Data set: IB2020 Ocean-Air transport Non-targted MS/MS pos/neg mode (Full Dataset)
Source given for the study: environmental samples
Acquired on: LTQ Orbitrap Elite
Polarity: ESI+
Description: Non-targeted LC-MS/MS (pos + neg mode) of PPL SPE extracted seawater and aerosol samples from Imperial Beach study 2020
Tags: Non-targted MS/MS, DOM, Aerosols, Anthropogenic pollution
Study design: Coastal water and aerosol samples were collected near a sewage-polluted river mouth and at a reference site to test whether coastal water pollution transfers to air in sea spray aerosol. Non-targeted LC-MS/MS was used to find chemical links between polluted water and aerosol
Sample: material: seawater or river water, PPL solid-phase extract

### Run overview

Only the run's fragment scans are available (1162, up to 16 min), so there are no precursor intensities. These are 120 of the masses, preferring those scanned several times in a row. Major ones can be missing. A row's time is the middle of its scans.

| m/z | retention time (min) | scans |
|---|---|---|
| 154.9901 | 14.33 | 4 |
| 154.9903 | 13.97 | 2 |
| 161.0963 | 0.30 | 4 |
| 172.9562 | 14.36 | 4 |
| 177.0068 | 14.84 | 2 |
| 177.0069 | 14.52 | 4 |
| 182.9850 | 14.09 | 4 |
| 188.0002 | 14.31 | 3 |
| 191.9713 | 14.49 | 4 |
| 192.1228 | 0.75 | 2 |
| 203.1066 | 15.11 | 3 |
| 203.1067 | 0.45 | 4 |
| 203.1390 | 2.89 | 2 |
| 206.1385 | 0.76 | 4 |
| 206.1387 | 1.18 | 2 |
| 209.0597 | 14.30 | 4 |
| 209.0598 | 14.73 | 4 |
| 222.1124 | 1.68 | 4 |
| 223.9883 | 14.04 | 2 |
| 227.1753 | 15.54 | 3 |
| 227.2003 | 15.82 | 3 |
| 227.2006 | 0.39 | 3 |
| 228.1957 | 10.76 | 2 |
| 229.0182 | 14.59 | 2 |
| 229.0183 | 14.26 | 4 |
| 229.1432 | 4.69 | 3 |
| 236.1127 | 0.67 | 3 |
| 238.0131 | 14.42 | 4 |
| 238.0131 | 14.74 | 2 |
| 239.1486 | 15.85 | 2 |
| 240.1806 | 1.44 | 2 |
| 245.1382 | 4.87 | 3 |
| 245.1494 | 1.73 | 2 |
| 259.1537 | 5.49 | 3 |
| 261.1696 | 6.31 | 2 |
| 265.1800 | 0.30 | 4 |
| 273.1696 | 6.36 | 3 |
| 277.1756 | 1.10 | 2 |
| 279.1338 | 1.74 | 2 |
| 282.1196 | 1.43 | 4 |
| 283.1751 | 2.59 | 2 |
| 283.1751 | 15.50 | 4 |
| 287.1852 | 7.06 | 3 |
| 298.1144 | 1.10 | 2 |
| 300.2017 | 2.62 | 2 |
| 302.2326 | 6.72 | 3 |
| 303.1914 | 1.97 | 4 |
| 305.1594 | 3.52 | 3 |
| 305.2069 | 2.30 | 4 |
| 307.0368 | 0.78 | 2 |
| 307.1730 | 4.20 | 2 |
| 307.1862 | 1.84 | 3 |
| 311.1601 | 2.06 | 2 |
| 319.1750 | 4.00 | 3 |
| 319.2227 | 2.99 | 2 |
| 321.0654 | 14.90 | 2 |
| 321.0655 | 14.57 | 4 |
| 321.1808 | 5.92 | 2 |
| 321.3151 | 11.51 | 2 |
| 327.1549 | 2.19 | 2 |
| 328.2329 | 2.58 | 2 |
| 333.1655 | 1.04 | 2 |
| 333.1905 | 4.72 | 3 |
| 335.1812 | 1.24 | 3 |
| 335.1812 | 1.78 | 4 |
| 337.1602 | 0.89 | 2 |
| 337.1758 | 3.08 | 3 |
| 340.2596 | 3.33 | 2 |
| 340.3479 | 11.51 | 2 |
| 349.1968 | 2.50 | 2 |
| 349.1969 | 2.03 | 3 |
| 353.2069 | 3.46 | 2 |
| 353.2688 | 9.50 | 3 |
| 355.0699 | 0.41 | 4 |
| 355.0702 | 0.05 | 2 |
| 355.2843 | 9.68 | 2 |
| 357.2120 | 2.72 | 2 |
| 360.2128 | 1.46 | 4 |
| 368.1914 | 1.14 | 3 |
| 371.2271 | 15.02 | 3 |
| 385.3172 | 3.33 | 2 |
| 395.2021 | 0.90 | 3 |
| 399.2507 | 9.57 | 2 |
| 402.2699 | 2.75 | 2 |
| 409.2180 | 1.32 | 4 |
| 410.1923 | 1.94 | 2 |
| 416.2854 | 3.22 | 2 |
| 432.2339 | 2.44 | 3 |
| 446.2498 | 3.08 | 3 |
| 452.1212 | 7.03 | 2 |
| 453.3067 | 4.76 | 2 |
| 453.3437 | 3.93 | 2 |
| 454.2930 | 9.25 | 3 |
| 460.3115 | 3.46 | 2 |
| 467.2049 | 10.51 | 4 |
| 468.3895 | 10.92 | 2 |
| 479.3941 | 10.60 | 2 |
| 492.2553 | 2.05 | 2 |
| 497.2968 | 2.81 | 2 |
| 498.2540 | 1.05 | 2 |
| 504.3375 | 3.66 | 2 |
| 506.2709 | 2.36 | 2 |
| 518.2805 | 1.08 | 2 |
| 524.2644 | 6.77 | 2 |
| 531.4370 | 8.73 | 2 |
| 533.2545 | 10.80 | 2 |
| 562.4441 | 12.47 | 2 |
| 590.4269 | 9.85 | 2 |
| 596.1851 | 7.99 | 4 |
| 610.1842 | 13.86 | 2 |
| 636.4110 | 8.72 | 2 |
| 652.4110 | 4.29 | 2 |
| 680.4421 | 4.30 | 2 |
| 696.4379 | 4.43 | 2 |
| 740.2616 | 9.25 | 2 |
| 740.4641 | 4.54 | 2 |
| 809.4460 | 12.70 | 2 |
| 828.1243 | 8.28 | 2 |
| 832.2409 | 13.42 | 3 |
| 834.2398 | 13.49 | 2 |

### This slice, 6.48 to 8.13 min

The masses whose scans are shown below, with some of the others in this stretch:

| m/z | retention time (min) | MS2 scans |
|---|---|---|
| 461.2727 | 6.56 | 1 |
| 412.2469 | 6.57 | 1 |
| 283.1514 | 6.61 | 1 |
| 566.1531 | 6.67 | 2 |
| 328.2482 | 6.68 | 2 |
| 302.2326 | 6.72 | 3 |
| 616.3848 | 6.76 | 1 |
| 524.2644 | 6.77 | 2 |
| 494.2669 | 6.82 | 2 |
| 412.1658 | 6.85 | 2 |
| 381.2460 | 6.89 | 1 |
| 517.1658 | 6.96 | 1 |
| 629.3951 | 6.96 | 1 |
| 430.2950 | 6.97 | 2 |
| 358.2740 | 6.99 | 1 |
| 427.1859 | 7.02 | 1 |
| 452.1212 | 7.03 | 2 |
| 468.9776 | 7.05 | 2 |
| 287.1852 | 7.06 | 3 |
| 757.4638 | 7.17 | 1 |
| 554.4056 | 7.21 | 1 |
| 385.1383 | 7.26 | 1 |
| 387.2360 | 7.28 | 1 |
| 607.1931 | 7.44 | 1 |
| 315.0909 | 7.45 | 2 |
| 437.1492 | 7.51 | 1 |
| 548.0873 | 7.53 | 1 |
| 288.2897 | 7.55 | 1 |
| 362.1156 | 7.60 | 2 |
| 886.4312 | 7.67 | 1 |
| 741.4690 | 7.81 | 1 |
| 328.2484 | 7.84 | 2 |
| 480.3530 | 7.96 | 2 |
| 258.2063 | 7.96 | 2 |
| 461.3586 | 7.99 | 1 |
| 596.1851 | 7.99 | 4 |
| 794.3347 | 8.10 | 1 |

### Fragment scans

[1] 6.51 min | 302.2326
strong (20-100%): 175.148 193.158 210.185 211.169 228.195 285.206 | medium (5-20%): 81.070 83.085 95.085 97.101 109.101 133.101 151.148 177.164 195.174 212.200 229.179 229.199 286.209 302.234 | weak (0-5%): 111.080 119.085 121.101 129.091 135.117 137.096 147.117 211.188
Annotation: The ion is C16H32NO4+. (p = 0.93).
Annotated peaks:
- m/z 81.070 C6H9+
- m/z 83.085 C6H11+
- m/z 95.085 C7H11+
- m/z 97.101 C7H13+
- m/z 109.101 C8H13+
- m/z 111.080 C7H11O+
- m/z 119.085 C9H11+
- m/z 121.101 C9H13+
- m/z 129.091 C7H13O2+
- m/z 133.101 C10H13+
- m/z 135.117 C10H15+
- m/z 137.096 C9H13O+
- m/z 151.148 C11H19+
- m/z 175.148 C13H19+
- m/z 177.164 C13H21+
- m/z 193.158 C13H21O+
- m/z 195.174 C13H23O+
- m/z 210.185 C13H24NO+ (loss of C3H8O3)
- m/z 211.169 C13H23O2+ (loss of C3H9NO2)
- m/z 212.200 C13H26NO+ (loss of C3H6O3)
- m/z 228.195 C13H26NO2+ (loss of C3H6O2)
- m/z 229.179 C13H25O3+ (loss of C3H7NO)
- m/z 285.206 C16H29O4+ (loss of NH3)
- m/z 302.234 precursor

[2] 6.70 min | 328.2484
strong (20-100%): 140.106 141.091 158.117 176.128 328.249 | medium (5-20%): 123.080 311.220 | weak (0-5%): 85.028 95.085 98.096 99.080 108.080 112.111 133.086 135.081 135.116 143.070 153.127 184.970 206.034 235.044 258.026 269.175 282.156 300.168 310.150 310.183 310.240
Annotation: [M+H]+ of C18H33NO4; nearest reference CC(C)CC1NC(=O)CCCCCCCC(C)OC(=O)CC1O, or a close isomer.
Annotated peaks:
- m/z 112.111 C7H14N+
- m/z 123.080 C8H11O+
- m/z 135.116 C10H15+
- m/z 140.106 C8H14NO+
- m/z 158.117 C8H16NO2+
- m/z 176.128 C8H18NO3+
- m/z 328.249 precursor

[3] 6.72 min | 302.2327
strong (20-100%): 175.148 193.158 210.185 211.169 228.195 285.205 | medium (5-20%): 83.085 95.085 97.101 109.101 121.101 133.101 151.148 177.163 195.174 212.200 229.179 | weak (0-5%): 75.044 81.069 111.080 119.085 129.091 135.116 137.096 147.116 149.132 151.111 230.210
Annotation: The ion is C16H32NO4+. (p = 0.93).
Annotated peaks:
- m/z 81.069 C6H9+
- m/z 83.085 C6H11+
- m/z 95.085 C7H11+
- m/z 97.101 C7H13+
- m/z 109.101 C8H13+
- m/z 111.080 C7H11O+
- m/z 119.085 C9H11+
- m/z 121.101 C9H13+
- m/z 133.101 C10H13+
- m/z 135.116 C10H15+
- m/z 147.116 C11H15+
- m/z 151.148 C11H19+
- m/z 175.148 C13H19+
- m/z 177.163 C13H21+
- m/z 193.158 C13H21O+
- m/z 195.174 C13H23O+
- m/z 210.185 C13H24NO+ (loss of C3H8O3)
- m/z 211.169 C13H23O2+ (loss of C3H9NO2)
- m/z 212.200 C13H26NO+ (loss of C3H6O3)
- m/z 228.195 C13H26NO2+ (loss of C3H6O2)
- m/z 229.179 C13H25O3+ (loss of C3H7NO)
- m/z 285.205 C16H29O4+ (loss of NH3)

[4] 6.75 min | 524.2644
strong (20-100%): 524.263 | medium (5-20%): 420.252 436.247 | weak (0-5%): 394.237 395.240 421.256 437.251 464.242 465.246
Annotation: Tentative composition C30H38NO7+. (p = 0.69).
Annotated peaks:
- m/z 394.237 C25H32NO3+
- m/z 420.252 C27H34NO3+
- m/z 436.247 C27H34NO4+ (loss of C3H4O3)
- m/z 464.242 C28H34NO5+ (loss of C2H4O2)
- m/z 524.263 precursor

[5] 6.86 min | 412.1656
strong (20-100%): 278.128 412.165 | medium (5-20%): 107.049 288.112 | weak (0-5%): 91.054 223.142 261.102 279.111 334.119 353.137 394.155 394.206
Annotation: Putatively Coelenteramide (C25H21N3O3, [M+H]+): OC(Cc1ccc(O)cc1)=Nc1ncc(-c2ccc(O)cc2)nc1Cc1ccccc1.
Annotated peaks:
- m/z 91.054 C7H7+ benzyl/tropylium
- m/z 107.049 C7H7O+ hydroxybenzyl
- m/z 261.102 C17H13N2O+ (piece *c1ncc(-c2ccc(O)cc2)nc1Cc1ccccc1)
- m/z 278.128 C17H16N3O+
- m/z 279.111 C17H15N2O2+
- m/z 288.112 C18H14N3O+
- m/z 412.165 precursor

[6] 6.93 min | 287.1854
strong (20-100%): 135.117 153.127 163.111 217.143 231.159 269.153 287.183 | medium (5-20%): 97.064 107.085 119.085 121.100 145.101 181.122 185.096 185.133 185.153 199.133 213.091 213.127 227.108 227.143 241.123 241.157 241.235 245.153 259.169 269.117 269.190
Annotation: Tentative composition C15H27O5+. A better scan would help confirm this. (p = 0.90).
Annotated peaks:
- m/z 97.064 C6H9O+
- m/z 107.085 C8H11+
- m/z 119.085 C9H11+
- m/z 121.100 C9H13+
- m/z 135.117 C10H15+
- m/z 145.101 C11H13+
- m/z 153.127 C10H17O+
- m/z 181.122 C11H17O2+
- m/z 185.096 C13H13O+
- m/z 185.153 C11H21O2+
- m/z 199.133 C11H19O3+ (loss of C4H8O2)
- m/z 217.143 C11H21O4+ (loss of C4H6O)
- m/z 231.159 C12H23O4+ (loss of C3H4O)
- m/z 287.183 precursor

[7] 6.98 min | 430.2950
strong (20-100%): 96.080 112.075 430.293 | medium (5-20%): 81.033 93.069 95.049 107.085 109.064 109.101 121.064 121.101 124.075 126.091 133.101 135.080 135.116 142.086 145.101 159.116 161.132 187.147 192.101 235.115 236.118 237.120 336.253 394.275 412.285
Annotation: The ion is C26H40NO4+. (p = 1.00).
Annotated peaks:
- m/z 81.033 C5H5O+
- m/z 93.069 C7H9+
- m/z 95.049 C6H7O+
- m/z 96.080 C6H10N+
- m/z 107.085 C8H11+
- m/z 109.064 C7H9O+
- m/z 109.101 C8H13+
- m/z 112.075 C6H10NO+
- m/z 121.064 C8H9O+
- m/z 121.101 C9H13+
- m/z 124.075 C7H10NO+
- m/z 126.091 C7H12NO+
- m/z 133.101 C10H13+
- m/z 135.080 C9H11O+
- m/z 135.116 C10H15+
- m/z 142.086 C7H12NO2+
- m/z 145.101 C11H13+
- m/z 159.116 C12H15+
- m/z 161.132 C12H17+
- m/z 187.147 C14H19+
- m/z 192.101 C11H14NO2+
- m/z 336.253 C20H34NO3+ (loss of C6H6O)
- m/z 430.293 precursor

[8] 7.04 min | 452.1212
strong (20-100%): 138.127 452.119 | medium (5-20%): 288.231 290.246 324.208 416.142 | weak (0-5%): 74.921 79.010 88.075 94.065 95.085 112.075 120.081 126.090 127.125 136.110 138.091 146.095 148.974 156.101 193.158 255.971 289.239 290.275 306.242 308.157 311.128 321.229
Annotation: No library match. No confident formula. Losses from the precursor: HCl to 416.142. Fragments with one fitting formula: 156.101 C8H14NO2+, 138.127 C9H16N+.

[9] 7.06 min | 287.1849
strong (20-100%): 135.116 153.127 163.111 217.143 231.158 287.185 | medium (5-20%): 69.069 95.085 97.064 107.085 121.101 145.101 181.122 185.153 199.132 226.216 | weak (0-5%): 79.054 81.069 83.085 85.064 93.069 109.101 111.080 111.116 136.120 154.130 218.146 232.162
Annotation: The ion is C15H27O5+. (p = 0.93).
Annotated peaks:
- m/z 69.069 C5H9+
- m/z 81.069 C6H9+
- m/z 93.069 C7H9+
- m/z 95.085 C7H11+
- m/z 97.064 C6H9O+
- m/z 107.085 C8H11+
- m/z 121.101 C9H13+
- m/z 135.116 C10H15+
- m/z 145.101 C11H13+
- m/z 153.127 C10H17O+
- m/z 181.122 C11H17O2+
- m/z 185.153 C11H21O2+
- m/z 199.132 C11H19O3+ (loss of C4H8O2)
- m/z 217.143 C11H21O4+ (loss of C4H6O)
- m/z 231.158 C12H23O4+ (loss of C3H4O)
- m/z 287.185 precursor

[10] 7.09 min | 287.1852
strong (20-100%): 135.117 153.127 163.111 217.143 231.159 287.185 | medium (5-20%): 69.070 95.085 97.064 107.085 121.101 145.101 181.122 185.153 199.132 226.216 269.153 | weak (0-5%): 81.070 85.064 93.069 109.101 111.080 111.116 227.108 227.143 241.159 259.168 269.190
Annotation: The ion is C15H27O5+. (p = 0.93).
Annotated peaks:
- m/z 69.070 C5H9+
- m/z 81.070 C6H9+
- m/z 93.069 C7H9+
- m/z 95.085 C7H11+
- m/z 97.064 C6H9O+
- m/z 107.085 C8H11+
- m/z 121.101 C9H13+
- m/z 135.117 C10H15+
- m/z 145.101 C11H13+
- m/z 153.127 C10H17O+
- m/z 181.122 C11H17O2+
- m/z 185.153 C11H21O2+
- m/z 199.132 C11H19O3+ (loss of C4H8O2)
- m/z 217.143 C11H21O4+ (loss of C4H6O)
- m/z 231.159 C12H23O4+ (loss of C3H4O)
- m/z 287.185 precursor

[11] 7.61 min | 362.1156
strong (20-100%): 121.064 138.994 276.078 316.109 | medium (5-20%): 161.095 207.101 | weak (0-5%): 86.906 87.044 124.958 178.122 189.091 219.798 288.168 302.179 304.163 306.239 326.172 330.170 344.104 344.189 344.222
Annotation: bezafibrate, C19H20ClNO4, [M+H]+, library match (level 2). SMILES CC(C)(Oc1ccc(CCNC(=O)c2ccc(Cl)cc2)cc1)C(=O)O. Belongs to Benzene and substituted derivatives.
Annotated peaks:
- m/z 87.044 C4H7O2+ (piece *C(C)(C)C(=O)O)
- m/z 121.064 C8H9O+
- m/z 138.994 C7H4ClO+ (piece *C(=O)c1ccc(Cl)cc1)
- m/z 161.095 C11H13O+
- m/z 189.091 C12H13O2+
- m/z 207.101 C12H15O3+ (piece *CCc1ccc(OC(C)(C)C(=O)O)cc1)
- m/z 276.078 C15H15ClNO2+ (piece *Oc1ccc(CCNC(=O)c2ccc(Cl)cc2)cc1)
- m/z 316.109 C18H19ClNO2+ (loss of CH2O2)
- m/z 344.104 C19H19ClNO3+ (loss of H2O)

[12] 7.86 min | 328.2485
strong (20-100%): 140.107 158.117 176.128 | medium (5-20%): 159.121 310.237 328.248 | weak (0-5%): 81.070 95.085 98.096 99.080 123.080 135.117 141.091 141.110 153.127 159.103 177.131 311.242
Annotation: C18H33NO4, [M+H]+, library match (level 2). SMILES CC(C)CC1NC(=O)CCCCCCCC(C)OC(=O)CC1O.
Annotated peaks:
- m/z 123.080 C8H11O+
- m/z 135.117 C10H15+
- m/z 140.107 C8H14NO+
- m/z 158.117 C8H16NO2+
- m/z 176.128 C8H18NO3+
- m/z 310.237 C18H32NO3+ (loss of H2O)
- m/z 328.248 precursor

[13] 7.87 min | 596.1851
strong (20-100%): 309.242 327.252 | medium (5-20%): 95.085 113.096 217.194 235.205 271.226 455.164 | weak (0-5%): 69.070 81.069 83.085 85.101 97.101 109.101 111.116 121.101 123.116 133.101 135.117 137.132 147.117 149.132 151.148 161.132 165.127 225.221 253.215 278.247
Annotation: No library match. No confident formula. Losses from the precursor: C2H8NO4P to 455.164. Fragments with one fitting formula: 113.096 C7H13O+, 95.085 C7H11+.

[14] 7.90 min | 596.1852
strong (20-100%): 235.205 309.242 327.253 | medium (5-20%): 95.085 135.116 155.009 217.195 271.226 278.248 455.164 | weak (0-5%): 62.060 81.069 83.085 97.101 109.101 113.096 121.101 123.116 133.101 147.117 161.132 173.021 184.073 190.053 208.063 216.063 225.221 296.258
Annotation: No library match. No confident formula. Losses from the precursor: C2H8NO4P to 455.164. Fragments with one fitting formula: 135.116 C10H15+, 95.085 C7H11+.

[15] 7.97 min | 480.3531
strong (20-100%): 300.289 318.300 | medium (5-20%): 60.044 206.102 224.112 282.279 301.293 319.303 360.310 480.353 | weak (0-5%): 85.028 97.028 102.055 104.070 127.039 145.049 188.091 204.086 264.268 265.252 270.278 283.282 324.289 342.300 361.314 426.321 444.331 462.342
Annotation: The ion is C24H50NO8+. (p = 1.00).
Annotated peaks:
- m/z 60.044 C2H6NO+
- m/z 206.102 C8H16NO5+
- m/z 224.112 C8H18NO6+
- m/z 282.279 C18H36NO+
- m/z 300.289 C18H38NO2+
- m/z 318.300 C18H40NO3+
- m/z 360.310 C20H42NO4+
- m/z 480.353 precursor

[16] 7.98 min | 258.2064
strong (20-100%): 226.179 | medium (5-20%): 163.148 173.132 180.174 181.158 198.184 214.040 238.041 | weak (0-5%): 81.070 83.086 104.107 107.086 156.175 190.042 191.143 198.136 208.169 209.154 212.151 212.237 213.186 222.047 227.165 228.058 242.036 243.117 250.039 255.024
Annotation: The ion is C14H28NO3+. (p = 0.99).
Annotated peaks:
- m/z 163.148 C12H19+
- m/z 173.132 C13H17+
- m/z 180.174 C12H22N+ (loss of C2H6O3)
- m/z 181.158 C12H21O+ (loss of C2H7NO2)
- m/z 198.184 C12H24NO+ (loss of C2H4O2)
- m/z 226.179 C13H24NO2+ (loss of CH4O)

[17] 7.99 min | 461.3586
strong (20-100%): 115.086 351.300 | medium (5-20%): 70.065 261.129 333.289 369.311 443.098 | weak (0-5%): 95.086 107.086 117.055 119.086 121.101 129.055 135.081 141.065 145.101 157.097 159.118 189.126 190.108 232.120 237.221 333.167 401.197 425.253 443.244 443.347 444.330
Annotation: Likely formula C24H48N2O6 ([M+H]+, ion C24H49N2O6+). (p = 0.99). Class: Carboxylic acids and derivatives.
Annotated peaks:
- m/z 70.065 C4H8N+
- m/z 115.086 C5H11N2O+
- m/z 141.065 C6H9N2O2+
- m/z 333.289 C21H37N2O+
- m/z 351.300 C21H39N2O2+
- m/z 369.311 C21H41N2O3+ (loss of C3H8O3)

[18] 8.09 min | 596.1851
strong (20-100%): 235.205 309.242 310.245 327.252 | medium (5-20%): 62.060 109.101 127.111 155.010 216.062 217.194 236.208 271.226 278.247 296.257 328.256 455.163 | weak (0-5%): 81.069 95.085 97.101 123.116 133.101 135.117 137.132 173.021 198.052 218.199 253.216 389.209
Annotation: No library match. No confident formula. Fragments with one fitting formula: 127.111 C8H15O+, 109.101 C8H13+, 62.060 C2H8NO+.

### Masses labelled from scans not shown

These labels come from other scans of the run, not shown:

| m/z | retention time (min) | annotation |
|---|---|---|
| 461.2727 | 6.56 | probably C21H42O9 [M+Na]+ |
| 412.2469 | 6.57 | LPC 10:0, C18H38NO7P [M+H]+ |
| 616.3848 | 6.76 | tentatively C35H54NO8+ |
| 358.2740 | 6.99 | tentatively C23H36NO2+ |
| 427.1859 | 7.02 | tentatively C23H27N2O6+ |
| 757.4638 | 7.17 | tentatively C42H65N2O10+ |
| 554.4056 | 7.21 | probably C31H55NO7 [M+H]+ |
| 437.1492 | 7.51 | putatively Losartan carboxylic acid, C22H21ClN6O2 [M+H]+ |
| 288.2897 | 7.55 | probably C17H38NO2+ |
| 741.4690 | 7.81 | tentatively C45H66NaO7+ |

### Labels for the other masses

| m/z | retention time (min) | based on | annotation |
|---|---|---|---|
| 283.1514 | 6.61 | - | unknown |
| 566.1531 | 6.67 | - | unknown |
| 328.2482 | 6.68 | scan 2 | tentatively CC(C)CC1NC(=O)CCCCCCCC(C)OC(=O)CC1O or an isomer, C18H33NO4 [M+H]+ |
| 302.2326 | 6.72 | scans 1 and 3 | C16H32NO4+ |
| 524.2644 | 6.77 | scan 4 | tentatively C30H38NO7+ |
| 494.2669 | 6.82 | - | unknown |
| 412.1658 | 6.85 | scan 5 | putatively Coelenteramide, C25H21N3O3 [M+H]+ |
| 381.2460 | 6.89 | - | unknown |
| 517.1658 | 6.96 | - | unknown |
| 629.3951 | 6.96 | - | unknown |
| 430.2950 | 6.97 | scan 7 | C26H40NO4+ |
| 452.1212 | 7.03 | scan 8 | unknown |
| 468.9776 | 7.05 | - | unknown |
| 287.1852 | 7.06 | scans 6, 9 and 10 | tentatively C15H27O5+ |
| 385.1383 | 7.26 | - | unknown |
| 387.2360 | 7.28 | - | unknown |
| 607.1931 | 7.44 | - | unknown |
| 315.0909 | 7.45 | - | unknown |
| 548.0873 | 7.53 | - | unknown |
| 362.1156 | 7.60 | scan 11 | putatively bezafibrate, C19H20ClNO4 [M+H]+ |
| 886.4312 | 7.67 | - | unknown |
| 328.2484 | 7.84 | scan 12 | putatively CC(C)CC1NC(=O)CCCCCCCC(C)OC(=O)CC1O, C18H33NO4 [M+H]+ |
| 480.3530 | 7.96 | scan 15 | C24H50NO8+ |
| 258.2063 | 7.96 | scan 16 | C14H28NO3+ |
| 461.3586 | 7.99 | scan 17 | probably C24H48N2O6 [M+H]+ |
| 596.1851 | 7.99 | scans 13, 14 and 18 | unknown |
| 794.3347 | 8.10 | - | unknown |